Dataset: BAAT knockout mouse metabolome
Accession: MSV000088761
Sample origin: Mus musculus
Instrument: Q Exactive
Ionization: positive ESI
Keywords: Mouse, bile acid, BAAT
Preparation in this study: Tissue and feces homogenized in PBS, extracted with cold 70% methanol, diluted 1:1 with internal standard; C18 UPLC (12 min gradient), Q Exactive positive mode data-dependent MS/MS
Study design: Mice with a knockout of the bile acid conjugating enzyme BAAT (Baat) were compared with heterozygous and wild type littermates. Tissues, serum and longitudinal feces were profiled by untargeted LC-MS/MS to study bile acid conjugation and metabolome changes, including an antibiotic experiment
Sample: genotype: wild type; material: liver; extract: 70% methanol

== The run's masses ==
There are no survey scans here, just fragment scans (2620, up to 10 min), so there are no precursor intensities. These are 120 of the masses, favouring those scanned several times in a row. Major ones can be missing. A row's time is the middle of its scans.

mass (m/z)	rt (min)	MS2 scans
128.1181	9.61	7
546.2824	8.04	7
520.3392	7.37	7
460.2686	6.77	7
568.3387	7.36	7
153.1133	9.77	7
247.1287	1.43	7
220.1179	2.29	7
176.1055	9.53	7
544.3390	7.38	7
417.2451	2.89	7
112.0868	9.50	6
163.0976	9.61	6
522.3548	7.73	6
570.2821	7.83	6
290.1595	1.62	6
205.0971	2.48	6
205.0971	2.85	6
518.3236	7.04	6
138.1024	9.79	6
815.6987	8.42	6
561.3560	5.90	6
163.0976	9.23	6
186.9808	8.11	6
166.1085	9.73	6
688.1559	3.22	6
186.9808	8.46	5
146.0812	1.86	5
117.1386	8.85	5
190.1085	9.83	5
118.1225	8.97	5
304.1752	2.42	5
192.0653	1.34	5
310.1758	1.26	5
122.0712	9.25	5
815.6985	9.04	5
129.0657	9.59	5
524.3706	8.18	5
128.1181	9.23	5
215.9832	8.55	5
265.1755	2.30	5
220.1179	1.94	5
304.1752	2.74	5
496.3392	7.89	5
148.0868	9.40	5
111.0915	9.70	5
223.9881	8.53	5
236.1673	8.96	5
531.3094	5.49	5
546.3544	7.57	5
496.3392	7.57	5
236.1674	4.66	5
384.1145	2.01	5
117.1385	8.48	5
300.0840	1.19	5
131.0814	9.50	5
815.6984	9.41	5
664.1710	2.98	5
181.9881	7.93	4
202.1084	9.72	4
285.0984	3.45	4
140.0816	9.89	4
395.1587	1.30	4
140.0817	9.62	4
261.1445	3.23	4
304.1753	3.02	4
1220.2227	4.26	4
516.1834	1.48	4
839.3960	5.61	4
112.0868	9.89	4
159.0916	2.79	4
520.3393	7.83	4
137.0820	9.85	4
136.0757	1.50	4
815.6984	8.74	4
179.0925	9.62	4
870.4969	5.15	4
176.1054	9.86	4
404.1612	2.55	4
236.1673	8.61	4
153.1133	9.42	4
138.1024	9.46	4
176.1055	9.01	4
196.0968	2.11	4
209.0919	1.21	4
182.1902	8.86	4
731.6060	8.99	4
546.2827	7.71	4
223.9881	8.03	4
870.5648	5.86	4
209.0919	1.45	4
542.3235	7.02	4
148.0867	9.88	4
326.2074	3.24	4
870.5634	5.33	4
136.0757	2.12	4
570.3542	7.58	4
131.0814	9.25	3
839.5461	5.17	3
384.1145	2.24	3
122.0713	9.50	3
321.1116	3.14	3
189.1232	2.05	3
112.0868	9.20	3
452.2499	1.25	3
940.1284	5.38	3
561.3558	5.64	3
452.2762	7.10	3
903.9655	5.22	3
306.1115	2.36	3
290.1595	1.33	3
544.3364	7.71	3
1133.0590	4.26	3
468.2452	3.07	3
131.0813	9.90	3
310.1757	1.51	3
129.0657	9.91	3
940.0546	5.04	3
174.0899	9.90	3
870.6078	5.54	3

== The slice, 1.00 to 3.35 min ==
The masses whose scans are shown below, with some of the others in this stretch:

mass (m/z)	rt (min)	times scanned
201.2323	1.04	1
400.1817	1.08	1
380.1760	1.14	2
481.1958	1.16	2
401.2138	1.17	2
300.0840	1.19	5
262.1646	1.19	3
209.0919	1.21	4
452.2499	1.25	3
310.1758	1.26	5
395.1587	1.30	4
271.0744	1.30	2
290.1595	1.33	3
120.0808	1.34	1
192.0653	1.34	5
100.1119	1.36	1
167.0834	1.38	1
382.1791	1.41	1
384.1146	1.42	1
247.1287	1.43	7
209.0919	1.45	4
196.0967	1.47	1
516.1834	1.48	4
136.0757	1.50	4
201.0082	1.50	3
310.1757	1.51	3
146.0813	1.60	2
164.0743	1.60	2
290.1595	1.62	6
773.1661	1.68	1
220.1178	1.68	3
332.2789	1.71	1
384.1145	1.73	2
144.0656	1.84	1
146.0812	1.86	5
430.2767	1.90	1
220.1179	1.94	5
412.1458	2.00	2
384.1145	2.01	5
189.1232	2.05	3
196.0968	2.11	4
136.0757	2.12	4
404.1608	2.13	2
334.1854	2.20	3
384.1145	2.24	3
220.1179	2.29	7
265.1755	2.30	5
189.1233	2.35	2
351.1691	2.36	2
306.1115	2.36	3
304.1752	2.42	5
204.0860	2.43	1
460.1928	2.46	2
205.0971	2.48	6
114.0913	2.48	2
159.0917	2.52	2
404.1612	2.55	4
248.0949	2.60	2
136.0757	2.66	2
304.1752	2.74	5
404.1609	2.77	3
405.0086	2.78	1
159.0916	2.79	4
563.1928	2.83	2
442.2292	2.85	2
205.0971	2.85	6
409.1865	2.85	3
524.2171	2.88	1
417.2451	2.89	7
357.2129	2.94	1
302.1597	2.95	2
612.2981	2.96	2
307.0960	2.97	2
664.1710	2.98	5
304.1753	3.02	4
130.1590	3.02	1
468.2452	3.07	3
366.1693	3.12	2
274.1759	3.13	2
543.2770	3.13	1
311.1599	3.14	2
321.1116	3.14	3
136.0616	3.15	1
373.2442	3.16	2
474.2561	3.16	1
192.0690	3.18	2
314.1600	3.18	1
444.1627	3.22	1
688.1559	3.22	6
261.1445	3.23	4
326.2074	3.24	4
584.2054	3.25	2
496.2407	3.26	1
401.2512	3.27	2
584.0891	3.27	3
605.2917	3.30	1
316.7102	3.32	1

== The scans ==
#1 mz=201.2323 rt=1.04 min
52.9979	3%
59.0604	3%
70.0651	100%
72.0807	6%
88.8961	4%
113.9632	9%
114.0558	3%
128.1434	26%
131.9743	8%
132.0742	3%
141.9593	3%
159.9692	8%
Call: Fragments: 128.1434 C8H18N+, 70.0651 C4H8N+. Ion C12H29N2+, likely [M+H]+ of C12H28N2; structure open. Confidence 0.85.

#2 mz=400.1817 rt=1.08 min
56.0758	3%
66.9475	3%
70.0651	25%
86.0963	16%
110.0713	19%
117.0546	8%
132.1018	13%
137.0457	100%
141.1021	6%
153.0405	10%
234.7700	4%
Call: Candidate ion formulas, none certain: C16H26N5O7+, score 0.16. Fragments with one fitting formula: 137.0457 C5H5N4O+, 132.1018 C6H14NO2+, 110.0713 C5H8N3+, 86.0963 C5H12N+, 70.0651 C4H8N+.

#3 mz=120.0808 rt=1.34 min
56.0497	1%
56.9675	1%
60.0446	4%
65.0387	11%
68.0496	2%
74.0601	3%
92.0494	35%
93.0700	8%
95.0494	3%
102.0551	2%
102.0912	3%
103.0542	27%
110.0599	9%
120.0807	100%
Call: Ion formula C8H10N+; adduct and structure open. Confidence 1.00.

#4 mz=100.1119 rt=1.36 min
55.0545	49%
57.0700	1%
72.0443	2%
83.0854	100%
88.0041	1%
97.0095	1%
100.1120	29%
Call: Peaks explained: 83.0854 C6H11+, 55.0545 C4H7+. Ion formula C6H14N+; adduct and structure open. Confidence 1.00.

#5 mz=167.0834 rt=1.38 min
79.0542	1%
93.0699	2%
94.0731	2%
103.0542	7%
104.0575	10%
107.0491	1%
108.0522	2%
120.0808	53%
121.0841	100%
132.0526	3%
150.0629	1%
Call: Fragments with one fitting formula: 120.0808 C8H10N+, 103.0542 C8H7+.

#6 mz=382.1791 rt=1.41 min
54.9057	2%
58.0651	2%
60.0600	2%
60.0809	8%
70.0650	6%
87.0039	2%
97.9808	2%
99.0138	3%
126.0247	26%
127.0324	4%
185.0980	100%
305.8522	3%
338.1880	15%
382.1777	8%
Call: Reads as metal adduct ion. Confidence 0.53.

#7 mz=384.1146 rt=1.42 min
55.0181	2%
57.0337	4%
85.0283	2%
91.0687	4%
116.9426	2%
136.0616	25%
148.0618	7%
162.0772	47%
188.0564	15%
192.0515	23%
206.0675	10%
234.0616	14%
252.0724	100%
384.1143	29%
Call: Neutral losses: C5H8O4 (an anhydropentose) to 252.0724. Diagnostic: 136.0616 protonated adenine. S-N6-succinyladenosine, C14H17N5O8, [M+H]+, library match (level 2). SMILES c12ncnc(NC(CC(=O)O)C(=O)O)c1ncn2C1OC(CO)C(O)C1O. (Nucleosides, nucleotides, and analogues / Purine nucleosides)

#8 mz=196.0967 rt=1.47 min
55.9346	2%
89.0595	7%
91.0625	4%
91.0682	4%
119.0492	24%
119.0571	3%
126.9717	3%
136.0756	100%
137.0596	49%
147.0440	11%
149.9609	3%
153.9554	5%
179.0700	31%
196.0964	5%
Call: Neutral losses: H3N (ammonia) to 179.0700. Characteristic ions: 136.0756 tyrosine immonium. C10H13NO3, seen as [M+H]+. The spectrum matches Tyrosine methyl ester, c1(CC(N)C(=O)OC)ccc(O)cc1 (MSI level 2). (Organic acids and derivatives > Carboxylic acids and derivatives)

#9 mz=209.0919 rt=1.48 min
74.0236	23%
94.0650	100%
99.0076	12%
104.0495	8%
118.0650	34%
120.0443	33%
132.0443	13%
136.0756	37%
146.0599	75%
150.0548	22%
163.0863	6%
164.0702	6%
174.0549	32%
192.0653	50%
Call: Fragment formulas: 192.0653 C10H10NO3+, 146.0599 C9H8NO+, 136.0756 C8H10NO+, 120.0443 C7H6NO+, 118.0650 C8H8N+, 94.0650 C6H8N+. [M+H]+ of Kynurenine (C10H12N2O3); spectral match. Nc1ccccc1C(=O)CC(N)C(=O)O. Class: Organooxygen compounds.

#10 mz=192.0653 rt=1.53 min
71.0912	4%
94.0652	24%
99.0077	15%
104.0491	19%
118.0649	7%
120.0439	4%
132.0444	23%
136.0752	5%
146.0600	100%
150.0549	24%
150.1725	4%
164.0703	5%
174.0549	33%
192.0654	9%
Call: Assigned product ions: 174.0549 C10H8NO2+, 146.0600 C9H8NO+. Ion formula C10H10NO3+; adduct and structure open. Confidence 1.00.

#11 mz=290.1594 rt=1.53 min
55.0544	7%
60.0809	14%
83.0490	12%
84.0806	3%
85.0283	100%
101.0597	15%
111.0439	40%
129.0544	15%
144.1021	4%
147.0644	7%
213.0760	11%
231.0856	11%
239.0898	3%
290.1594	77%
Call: [M+H]+ of CAR 6:1;O2, C13H23NO6; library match, given at the level the spectrum supports. Class: acylcarnitine.

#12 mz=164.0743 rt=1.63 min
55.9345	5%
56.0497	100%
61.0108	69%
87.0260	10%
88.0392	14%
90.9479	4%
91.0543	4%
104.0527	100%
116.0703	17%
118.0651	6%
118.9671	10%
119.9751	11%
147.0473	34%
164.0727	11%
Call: Assigned product ions: 104.0527 C4H10NS+, 56.0497 C3H6N+. Level 2: Methionine methyl ester | C6H13NO2S | [M+H]+ | COC(=O)C(N)CCSC No standard was run, so an isomer is possible. Belongs to Organic acids and derivatives > Carboxylic acids and derivatives.

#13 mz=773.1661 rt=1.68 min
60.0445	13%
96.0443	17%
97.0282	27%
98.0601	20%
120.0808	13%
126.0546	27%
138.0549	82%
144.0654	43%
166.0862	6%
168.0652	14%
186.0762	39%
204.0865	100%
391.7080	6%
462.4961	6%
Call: Fragments with one fitting formula: 144.0654 C6H10NO3+, 138.0549 C7H8NO2+, 126.0546 C6H8NO2+, 98.0601 C5H8NO+, 97.0282 C5H5O2+.

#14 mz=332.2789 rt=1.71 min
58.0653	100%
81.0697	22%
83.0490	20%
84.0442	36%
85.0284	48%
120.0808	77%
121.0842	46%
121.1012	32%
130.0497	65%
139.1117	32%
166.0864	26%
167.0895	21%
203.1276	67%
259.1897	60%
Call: Peaks explained: 259.1897 C14H27O4+, 203.1276 C10H19O4+, 139.1117 C9H15O+, 121.1012 C9H13+, 85.0284 C4H5O2+, 81.0697 C6H9+. Ion formula C18H38NO4+; adduct and structure open. Confidence 0.98. Class: Fatty Acyls.

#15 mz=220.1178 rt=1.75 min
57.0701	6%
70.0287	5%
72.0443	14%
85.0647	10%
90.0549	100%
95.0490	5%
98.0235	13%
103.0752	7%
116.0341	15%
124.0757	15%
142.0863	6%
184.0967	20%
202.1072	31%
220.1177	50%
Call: Fragment formulas: 202.1072 C9H16NO4+, 184.0967 C9H14NO3+, 124.0757 C7H10NO+, 116.0341 C4H6NO3+, 90.0549 C3H8NO2+, 72.0443 C3H6NO+. Level 2: pantothenic acid | C9H17NO5 | [M+H]+ | O=C(O)CCNC(=O)C(O)C(C)(C)CO. Compound class: Organic oxygen compounds / Organooxygen compounds.

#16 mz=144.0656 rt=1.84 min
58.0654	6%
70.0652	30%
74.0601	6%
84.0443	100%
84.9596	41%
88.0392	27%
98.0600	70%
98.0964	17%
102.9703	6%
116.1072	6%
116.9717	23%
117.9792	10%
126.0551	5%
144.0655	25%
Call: Peaks explained: 98.0600 C5H8NO+, 88.0392 C3H6NO2+, 84.0443 C4H6NO+, 70.0652 C4H8N+. Ion formula C6H10NO3+; adduct and structure open. Confidence 0.99. Class: Carboxylic acids and derivatives.

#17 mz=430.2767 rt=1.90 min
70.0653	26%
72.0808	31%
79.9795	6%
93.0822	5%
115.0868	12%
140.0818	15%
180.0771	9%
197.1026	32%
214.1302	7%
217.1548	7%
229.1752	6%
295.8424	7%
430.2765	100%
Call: Fragments with one fitting formula: 140.0818 C6H10N3O+, 115.0868 C5H11N2O+, 72.0808 C4H10N+, 70.0653 C4H8N+.

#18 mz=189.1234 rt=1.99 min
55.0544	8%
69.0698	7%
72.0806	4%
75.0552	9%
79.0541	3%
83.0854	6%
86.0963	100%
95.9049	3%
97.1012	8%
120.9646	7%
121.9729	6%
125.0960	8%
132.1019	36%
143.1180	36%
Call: Peaks explained: 143.1180 C7H15N2O+, 86.0963 C5H12N+. Ion C8H17N2O3+, likely [M+H]+ of C8H16N2O3; structure open. Confidence 0.95. Class: Carboxylic acids and derivatives.
Structure candidates for C8H16N2O3 [M+H]+, most likely first: Gly-Ile, CCC(C)C(NC(=O)CN)C(=O)O, p=15%; Gly-Leu, CC(C)CC(NC(=O)CN)C(=O)O, p=12%; none of these, p=73%

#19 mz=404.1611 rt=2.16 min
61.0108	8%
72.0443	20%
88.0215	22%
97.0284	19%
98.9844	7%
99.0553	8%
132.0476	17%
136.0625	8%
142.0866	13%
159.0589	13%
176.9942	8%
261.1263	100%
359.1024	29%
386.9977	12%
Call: Candidate ion formulas, none certain: C18H27N3NaO4S+, score 0.22. Losses from the precursor: C2H7N to 359.1024. Fragments with one fitting formula: 142.0866 C7H12NO2+, 99.0553 C4H7N2O+, 97.0284 C5H5O2+, 72.0443 C3H6NO+.

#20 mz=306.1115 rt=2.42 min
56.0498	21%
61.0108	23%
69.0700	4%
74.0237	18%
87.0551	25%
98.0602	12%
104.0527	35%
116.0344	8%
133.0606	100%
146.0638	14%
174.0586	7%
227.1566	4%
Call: Assigned product ions: 133.0606 C4H9N2O3+, 104.0527 C4H10NS+, 87.0551 C3H7N2O+, 74.0237 C2H4NO2+, 61.0108 C2H5S+, 56.0498 C3H6N+. Tentatively N(alpha)-acetyl-methionyl-asparagine, CSCCC(NC(C)=O)C(=O)NC(CC(N)=O)C(=O)O or a related isomer (C11H19N3O5S, [M+H]+). Confidence 0.70. Class: Carboxylic acids and derivatives.

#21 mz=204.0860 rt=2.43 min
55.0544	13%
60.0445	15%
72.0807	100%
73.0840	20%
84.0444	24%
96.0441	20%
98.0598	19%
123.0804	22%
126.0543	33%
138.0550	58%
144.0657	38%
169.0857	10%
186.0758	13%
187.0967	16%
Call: Fragments: 144.0657 C6H10NO3+, 138.0550 C7H8NO2+, 126.0543 C6H8NO2+, 96.0441 C5H6NO+, 84.0444 C4H6NO+, 72.0807 C4H10N+. Tentatively N-acetylglucosamine, CC(=O)NC1C(O)OC(CO)C(O)C1O or a related isomer (C8H15NO6, [M+H-H2O]+). Confidence 0.68.
Structure candidates, most likely first: N-acetylglucosamine, CC(=O)NC1C(O)OC(CO)C(O)C1O as [M+H-H2O]+, p=39%; CC(=O)NC1C2OCC(O2)C(O)C1O as [M+H]+, p=8%; N-Acetyl-D-Mannosamine, CC(=O)NC(C=O)C(O)C(O)C(O)CO as [M+H-H2O]+, p=5%; CC(=O)NC1C(O)C(O)OC(CO)C1O as [M+H-H2O]+, p=5%; none of these, p=43%

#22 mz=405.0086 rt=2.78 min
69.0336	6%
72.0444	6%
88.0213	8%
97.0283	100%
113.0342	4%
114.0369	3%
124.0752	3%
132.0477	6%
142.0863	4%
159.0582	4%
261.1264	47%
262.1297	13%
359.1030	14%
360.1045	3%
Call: Fragments: 97.0283 C5H5O2+, 72.0444 C3H6NO+. Tentatively Uridine 5'-diphosphate, O=c1ccn(C2OC(COP(=O)(O)OP(=O)(O)O)C(O)C2O)c(=O)[nH]1 (C9H14N2O12P2, [M+H]+). Confidence 0.52. Class: Pyrimidine nucleotides.
Structure candidates for C9H14N2O12P2 [M+H]+, most likely first: Uridine 5'-diphosphate, O=c1ccn(C2OC(COP(=O)(O)OP(=O)(O)O)C(O)C2O)c(=O)[nH]1, p=52%; O=c1ccn(C2OC(COP(=O)(O)O)C(OP(=O)(O)O)C2O)c(=O)[nH]1, p=10%; O=c1cc(P(=O)(O)O)n(C2OC(COP(=O)(O)O)C(O)C2O)c(=O)[nH]1, p=4%; none of these, p=34%

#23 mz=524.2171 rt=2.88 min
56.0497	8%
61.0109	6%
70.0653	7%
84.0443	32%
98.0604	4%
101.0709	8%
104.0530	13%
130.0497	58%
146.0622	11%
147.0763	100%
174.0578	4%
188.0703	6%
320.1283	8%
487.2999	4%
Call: Candidate ion formulas, none certain: C23H34N5O7S+, score 0.13. Fragments with one fitting formula: 147.0763 C5H11N2O3+, 130.0497 C5H8NO3+, 101.0709 C4H9N2O+, 84.0443 C4H6NO+, 56.0497 C3H6N+.

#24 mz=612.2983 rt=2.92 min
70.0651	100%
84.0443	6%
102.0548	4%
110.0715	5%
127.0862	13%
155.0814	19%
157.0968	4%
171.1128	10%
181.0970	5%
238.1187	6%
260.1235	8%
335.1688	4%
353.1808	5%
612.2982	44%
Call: Fragment formulas: 171.1128 C8H15N2O2+, 155.0814 C7H11N2O2+, 127.0862 C6H11N2O+, 70.0651 C4H8N+. Ion C26H42N7O10+, likely [M+H]+ of C26H41N7O10; structure open. Confidence 0.82. Class: Polypeptides.

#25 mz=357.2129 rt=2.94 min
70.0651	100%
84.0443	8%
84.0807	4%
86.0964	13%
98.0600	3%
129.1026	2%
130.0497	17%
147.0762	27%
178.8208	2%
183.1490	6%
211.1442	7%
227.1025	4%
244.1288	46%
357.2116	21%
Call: Fragments: 244.1288 C10H18N3O4+, 70.0651 C4H8N+. Ion C16H29N4O5+, likely [M+H]+ of C16H28N4O5; structure open. Confidence 1.00.
Structure candidates for C16H28N4O5 [M+H]+, most likely first: Leu-Pro-Gln, CC(C)CC(N)C(=O)N1CCCC1C(=O)NC(CCC(N)=O)C(=O)O, p=24%; Ile-Pro-Gln, CCC(C)C(N)C(=O)N1CCCC1C(=O)NC(CCC(N)=O)C(=O)O, p=15%; none of these, p=61%

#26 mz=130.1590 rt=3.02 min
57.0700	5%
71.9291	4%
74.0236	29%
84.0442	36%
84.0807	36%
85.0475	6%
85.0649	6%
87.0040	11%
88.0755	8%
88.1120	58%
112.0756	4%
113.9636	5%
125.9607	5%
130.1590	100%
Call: Peaks explained: 88.1120 C5H14N+, 57.0700 C4H9+. Best ion formula, uncertain: C8H20N+.

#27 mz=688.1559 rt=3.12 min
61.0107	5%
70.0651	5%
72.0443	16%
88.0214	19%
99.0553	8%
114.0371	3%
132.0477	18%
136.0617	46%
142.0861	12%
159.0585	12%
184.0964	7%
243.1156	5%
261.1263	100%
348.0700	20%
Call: Fragment formulas: 159.0585 C6H11N2OS+, 142.0861 C7H12NO2+, 136.0617 C5H6N5+, 132.0477 C5H10NOS+, 88.0214 C3H6NS+, 72.0443 C3H6NO+. [M+H]+ of C21H35N7O13P2S: 3'-Dephosphocoenzyme A, CC(C)(COP(=O)(O)OP(=O)(O)OCC1OC(n2cnc3c(N)ncnc32)C(O)C1O)C(O)C(=O)NCCC(=O)NCCS. Confidence 0.96. Class: Purine nucleotides.
Structure candidates for C21H35N7O13P2S [M+H]+, most likely first: 3'-Dephosphocoenzyme A, CC(C)(COP(=O)(O)OP(=O)(O)OCC1OC(n2cnc3c(N)ncnc32)C(O)C1O)C(O)C(=O)NCCC(=O)NCCS, p=96%; none of these, p=4%

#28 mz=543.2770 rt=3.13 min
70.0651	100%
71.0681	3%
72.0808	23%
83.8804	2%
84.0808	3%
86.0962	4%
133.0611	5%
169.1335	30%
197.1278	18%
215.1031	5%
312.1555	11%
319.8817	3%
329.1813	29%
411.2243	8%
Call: Ion C23H39N6O9+, likely [M+H]+ of C23H38N6O9; structure open. Confidence 0.99. Class: Polypeptides.
Structure candidates for C23H38N6O9 [M+H]+, most likely first: CC(C)C(N)C(=O)NC(CC(=O)O)C(=O)N1CCCC1C(=O)NC(C(=O)NC(CC(N)=O)C(=O)O)C(C)C (in silico), p=20%; none of these, p=80%

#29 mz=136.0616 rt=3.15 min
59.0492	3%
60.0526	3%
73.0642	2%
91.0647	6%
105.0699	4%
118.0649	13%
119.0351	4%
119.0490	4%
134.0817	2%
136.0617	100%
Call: Best ion formula, uncertain: C5H6N5+.

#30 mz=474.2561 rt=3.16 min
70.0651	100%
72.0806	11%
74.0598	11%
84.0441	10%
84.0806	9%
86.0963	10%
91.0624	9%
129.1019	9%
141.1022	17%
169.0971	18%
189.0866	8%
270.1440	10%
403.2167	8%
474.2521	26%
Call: Best ion formula, uncertain: C20H36N5O8+. A better scan would help confirm this. Confidence 0.66.

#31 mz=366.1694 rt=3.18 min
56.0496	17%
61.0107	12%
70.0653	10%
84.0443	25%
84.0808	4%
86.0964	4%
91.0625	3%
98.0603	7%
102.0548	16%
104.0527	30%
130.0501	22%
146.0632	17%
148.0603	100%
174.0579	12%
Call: Candidate ion formulas, none certain: C22H24NO4+, score 0.87. If C22H24NO4+: assigned ions: 148.0603 C5H10NO4+, 130.0501 C5H8NO3+, 84.0443 C4H6NO+, 56.0496 C3H6N+.

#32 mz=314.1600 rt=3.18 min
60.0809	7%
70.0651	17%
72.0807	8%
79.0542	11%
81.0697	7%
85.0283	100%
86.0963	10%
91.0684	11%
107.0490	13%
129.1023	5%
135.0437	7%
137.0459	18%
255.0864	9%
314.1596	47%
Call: Ion C15H24NO6+, likely [M+H]+ of C15H23NO6; structure open. Confidence 0.80. Class: Fatty Acyls. A better scan would help confirm this.

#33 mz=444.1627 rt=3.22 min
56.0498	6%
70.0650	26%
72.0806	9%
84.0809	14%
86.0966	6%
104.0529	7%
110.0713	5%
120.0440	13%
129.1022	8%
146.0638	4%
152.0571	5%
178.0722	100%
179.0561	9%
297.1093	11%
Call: Assigned product ions: 178.0722 C7H8N5O+, 70.0650 C4H8N+. Tentatively Dihydrofolic acid, Nc1nc(=O)c2c([nH]1)NCC(CNc1ccc(C(=O)NC(CCC(=O)O)C(=O)O)cc1)=N2 (C19H21N7O6, [M+H]+). Confidence 0.70. Class: Carboxylic acids and derivatives.
Structure candidates for C19H21N7O6 [M+H]+, most likely first: Dihydrofolic acid, Nc1nc(=O)c2c([nH]1)NCC(CNc1ccc(C(=O)NC(CCC(=O)O)C(=O)O)cc1)=N2, p=70%; none of these, p=30%

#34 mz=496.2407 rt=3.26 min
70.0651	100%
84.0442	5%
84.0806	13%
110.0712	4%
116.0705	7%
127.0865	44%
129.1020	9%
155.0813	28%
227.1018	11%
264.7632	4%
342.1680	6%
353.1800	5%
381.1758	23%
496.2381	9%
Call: Fragment formulas: 127.0865 C6H11N2O+, 70.0651 C4H8N+. Ion C22H34N5O8+, likely [M+H]+ of C22H33N5O8; structure open. Confidence 0.97. Class: Polypeptides.
Structure candidates for C22H33N5O8 [M+H]+, most likely first: NCC(=O)N1CCCC1C(=O)N1CCCC1C(=O)NC(CCC(=O)O)C(=O)N1CCCC1C(=O)O (in silico), p=20%; none of these, p=80%

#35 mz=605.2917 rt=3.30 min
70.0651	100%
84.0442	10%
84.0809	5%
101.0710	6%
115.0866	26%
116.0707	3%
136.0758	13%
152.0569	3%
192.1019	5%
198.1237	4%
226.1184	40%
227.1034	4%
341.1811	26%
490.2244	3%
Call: Fragments: 226.1184 C10H16N3O3+, 115.0866 C5H11N2O+, 70.0651 C4H8N+. Ion C28H41N6O9+, likely [M+H]+ of C28H40N6O9; structure open. Confidence 1.00. Class: Polypeptides.
Structure candidates for C28H40N6O9 [M+H]+, most likely first: CC(O)C(N)C(=O)NC(Cc1ccc(O)cc1)C(=O)N1CCCC1C(=O)NC(CCC(N)=O)C(=O)N1CCCC1C(=O)O (in silico), p=8%; CC(O)C(NC(=O)C(N)Cc1ccc(O)cc1)C(=O)N1CCCC1C(=O)NC(CCC(N)=O)C(=O)N1CCCC1C(=O)O (in silico), p=4%; none of these, p=88%

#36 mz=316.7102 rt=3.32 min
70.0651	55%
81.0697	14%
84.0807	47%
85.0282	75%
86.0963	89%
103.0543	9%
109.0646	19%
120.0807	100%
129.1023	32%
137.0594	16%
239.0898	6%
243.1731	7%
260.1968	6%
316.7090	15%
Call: Fragments with one fitting formula: 109.0646 C7H9O+, 86.0963 C5H12N+, 85.0282 C4H5O2+, 84.0807 C5H10N+, 70.0651 C4H8N+.

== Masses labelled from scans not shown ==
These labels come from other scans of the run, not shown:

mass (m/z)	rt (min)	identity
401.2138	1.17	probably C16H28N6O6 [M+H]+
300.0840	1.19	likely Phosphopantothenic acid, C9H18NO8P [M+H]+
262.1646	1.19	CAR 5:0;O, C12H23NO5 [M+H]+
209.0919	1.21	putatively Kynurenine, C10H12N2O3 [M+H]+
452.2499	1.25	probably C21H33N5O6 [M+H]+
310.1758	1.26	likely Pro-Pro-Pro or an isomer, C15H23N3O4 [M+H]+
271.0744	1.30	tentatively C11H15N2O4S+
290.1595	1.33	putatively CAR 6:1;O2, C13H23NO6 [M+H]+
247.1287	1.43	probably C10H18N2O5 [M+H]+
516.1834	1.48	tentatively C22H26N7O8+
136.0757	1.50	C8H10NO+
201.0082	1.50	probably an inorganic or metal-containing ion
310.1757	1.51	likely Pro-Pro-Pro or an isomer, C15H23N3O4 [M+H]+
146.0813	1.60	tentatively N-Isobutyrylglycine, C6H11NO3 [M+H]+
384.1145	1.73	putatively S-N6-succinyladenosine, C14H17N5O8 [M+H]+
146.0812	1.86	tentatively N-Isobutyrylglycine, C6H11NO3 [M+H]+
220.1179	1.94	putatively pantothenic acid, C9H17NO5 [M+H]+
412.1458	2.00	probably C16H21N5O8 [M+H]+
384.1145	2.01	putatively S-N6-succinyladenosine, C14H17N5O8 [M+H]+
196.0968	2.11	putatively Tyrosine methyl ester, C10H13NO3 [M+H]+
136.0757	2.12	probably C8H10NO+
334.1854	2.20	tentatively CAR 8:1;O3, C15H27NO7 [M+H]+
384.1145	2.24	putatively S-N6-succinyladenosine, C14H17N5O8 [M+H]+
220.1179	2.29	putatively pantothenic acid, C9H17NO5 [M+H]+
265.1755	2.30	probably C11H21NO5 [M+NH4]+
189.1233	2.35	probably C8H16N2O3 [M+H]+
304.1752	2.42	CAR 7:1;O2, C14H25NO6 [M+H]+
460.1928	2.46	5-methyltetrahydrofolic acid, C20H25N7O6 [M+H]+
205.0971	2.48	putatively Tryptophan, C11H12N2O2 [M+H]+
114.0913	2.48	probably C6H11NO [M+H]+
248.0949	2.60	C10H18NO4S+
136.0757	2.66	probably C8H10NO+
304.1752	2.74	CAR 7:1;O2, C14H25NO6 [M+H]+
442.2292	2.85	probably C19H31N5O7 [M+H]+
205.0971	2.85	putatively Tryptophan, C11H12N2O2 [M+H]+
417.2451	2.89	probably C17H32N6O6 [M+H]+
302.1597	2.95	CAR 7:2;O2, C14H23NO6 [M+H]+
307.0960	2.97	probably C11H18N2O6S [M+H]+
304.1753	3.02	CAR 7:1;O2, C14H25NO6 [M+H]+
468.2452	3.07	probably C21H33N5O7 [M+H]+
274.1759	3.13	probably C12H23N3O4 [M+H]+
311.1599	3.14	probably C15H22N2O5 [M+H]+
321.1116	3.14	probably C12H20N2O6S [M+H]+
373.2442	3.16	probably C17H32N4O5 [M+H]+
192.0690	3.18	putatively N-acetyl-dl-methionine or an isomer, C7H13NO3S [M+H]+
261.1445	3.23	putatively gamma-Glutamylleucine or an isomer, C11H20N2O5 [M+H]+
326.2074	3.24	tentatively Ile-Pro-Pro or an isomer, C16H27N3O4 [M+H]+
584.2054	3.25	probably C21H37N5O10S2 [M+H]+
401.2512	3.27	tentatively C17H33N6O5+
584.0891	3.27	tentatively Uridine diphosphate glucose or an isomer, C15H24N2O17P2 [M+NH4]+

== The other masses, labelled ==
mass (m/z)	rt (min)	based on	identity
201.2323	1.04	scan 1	probably C12H28N2 [M+H]+
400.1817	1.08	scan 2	not assigned
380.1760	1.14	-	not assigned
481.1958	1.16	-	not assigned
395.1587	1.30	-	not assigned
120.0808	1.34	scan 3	C8H10N+
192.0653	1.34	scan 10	C10H10NO3+
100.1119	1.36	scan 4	C6H14N+
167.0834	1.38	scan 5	not assigned
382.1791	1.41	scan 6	probably a metal adduct ion
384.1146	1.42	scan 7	putatively S-N6-succinyladenosine, C14H17N5O8 [M+H]+
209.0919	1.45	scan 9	putatively Kynurenine, C10H12N2O3 [M+H]+
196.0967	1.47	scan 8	putatively Tyrosine methyl ester, C10H13NO3 [M+H]+
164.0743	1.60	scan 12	putatively Methionine methyl ester, C6H13NO2S [M+H]+
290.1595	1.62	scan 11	putatively CAR 6:1;O2, C13H23NO6 [M+H]+
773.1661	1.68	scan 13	not assigned
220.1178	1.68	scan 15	putatively pantothenic acid, C9H17NO5 [M+H]+
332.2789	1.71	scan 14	C18H38NO4+
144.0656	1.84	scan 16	C6H10NO3+
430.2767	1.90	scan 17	not assigned
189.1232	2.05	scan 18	probably C8H16N2O3 [M+H]+
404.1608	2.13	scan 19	not assigned
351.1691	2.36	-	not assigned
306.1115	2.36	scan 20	tentatively N(alpha)-acetyl-methionyl-asparagine or an isomer, C11H19N3O5S [M+H]+
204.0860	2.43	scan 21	tentatively N-acetylglucosamine or an isomer, C8H15NO6 [M+H-H2O]+
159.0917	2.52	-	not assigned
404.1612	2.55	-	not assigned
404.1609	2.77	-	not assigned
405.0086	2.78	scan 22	tentatively Uridine 5'-diphosphate, C9H14N2O12P2 [M+H]+
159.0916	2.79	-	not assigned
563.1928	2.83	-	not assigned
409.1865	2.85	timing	probably [2M+H]+ of the molecule that gives 205.0971 (putatively Tryptophan)
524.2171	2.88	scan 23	not assigned
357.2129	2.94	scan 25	probably C16H28N4O5 [M+H]+
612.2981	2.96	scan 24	probably C26H41N7O10 [M+H]+
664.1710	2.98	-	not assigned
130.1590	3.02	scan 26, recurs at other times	tentatively C8H20N+ (perhaps background, or a peak's tail)
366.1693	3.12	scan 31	not assigned
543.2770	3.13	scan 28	probably C23H38N6O9 [M+H]+
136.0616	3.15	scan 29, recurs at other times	tentatively C5H6N5+ (perhaps background, or a peak's tail)
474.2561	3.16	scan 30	tentatively C20H36N5O8+
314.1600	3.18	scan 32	probably C15H23NO6 [M+H]+
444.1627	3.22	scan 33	tentatively Dihydrofolic acid, C19H21N7O6 [M+H]+
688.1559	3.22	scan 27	3'-Dephosphocoenzyme A, C21H35N7O13P2S [M+H]+
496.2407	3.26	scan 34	probably C22H33N5O8 [M+H]+
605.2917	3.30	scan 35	probably C28H40N6O9 [M+H]+
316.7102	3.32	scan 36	not assigned

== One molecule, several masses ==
- At 2.85 min, 2 masses probably come from one molecule, putatively Tryptophan (C11H12N2O2): 205.0971 [M+H]+ and 409.1865 [2M+H]+.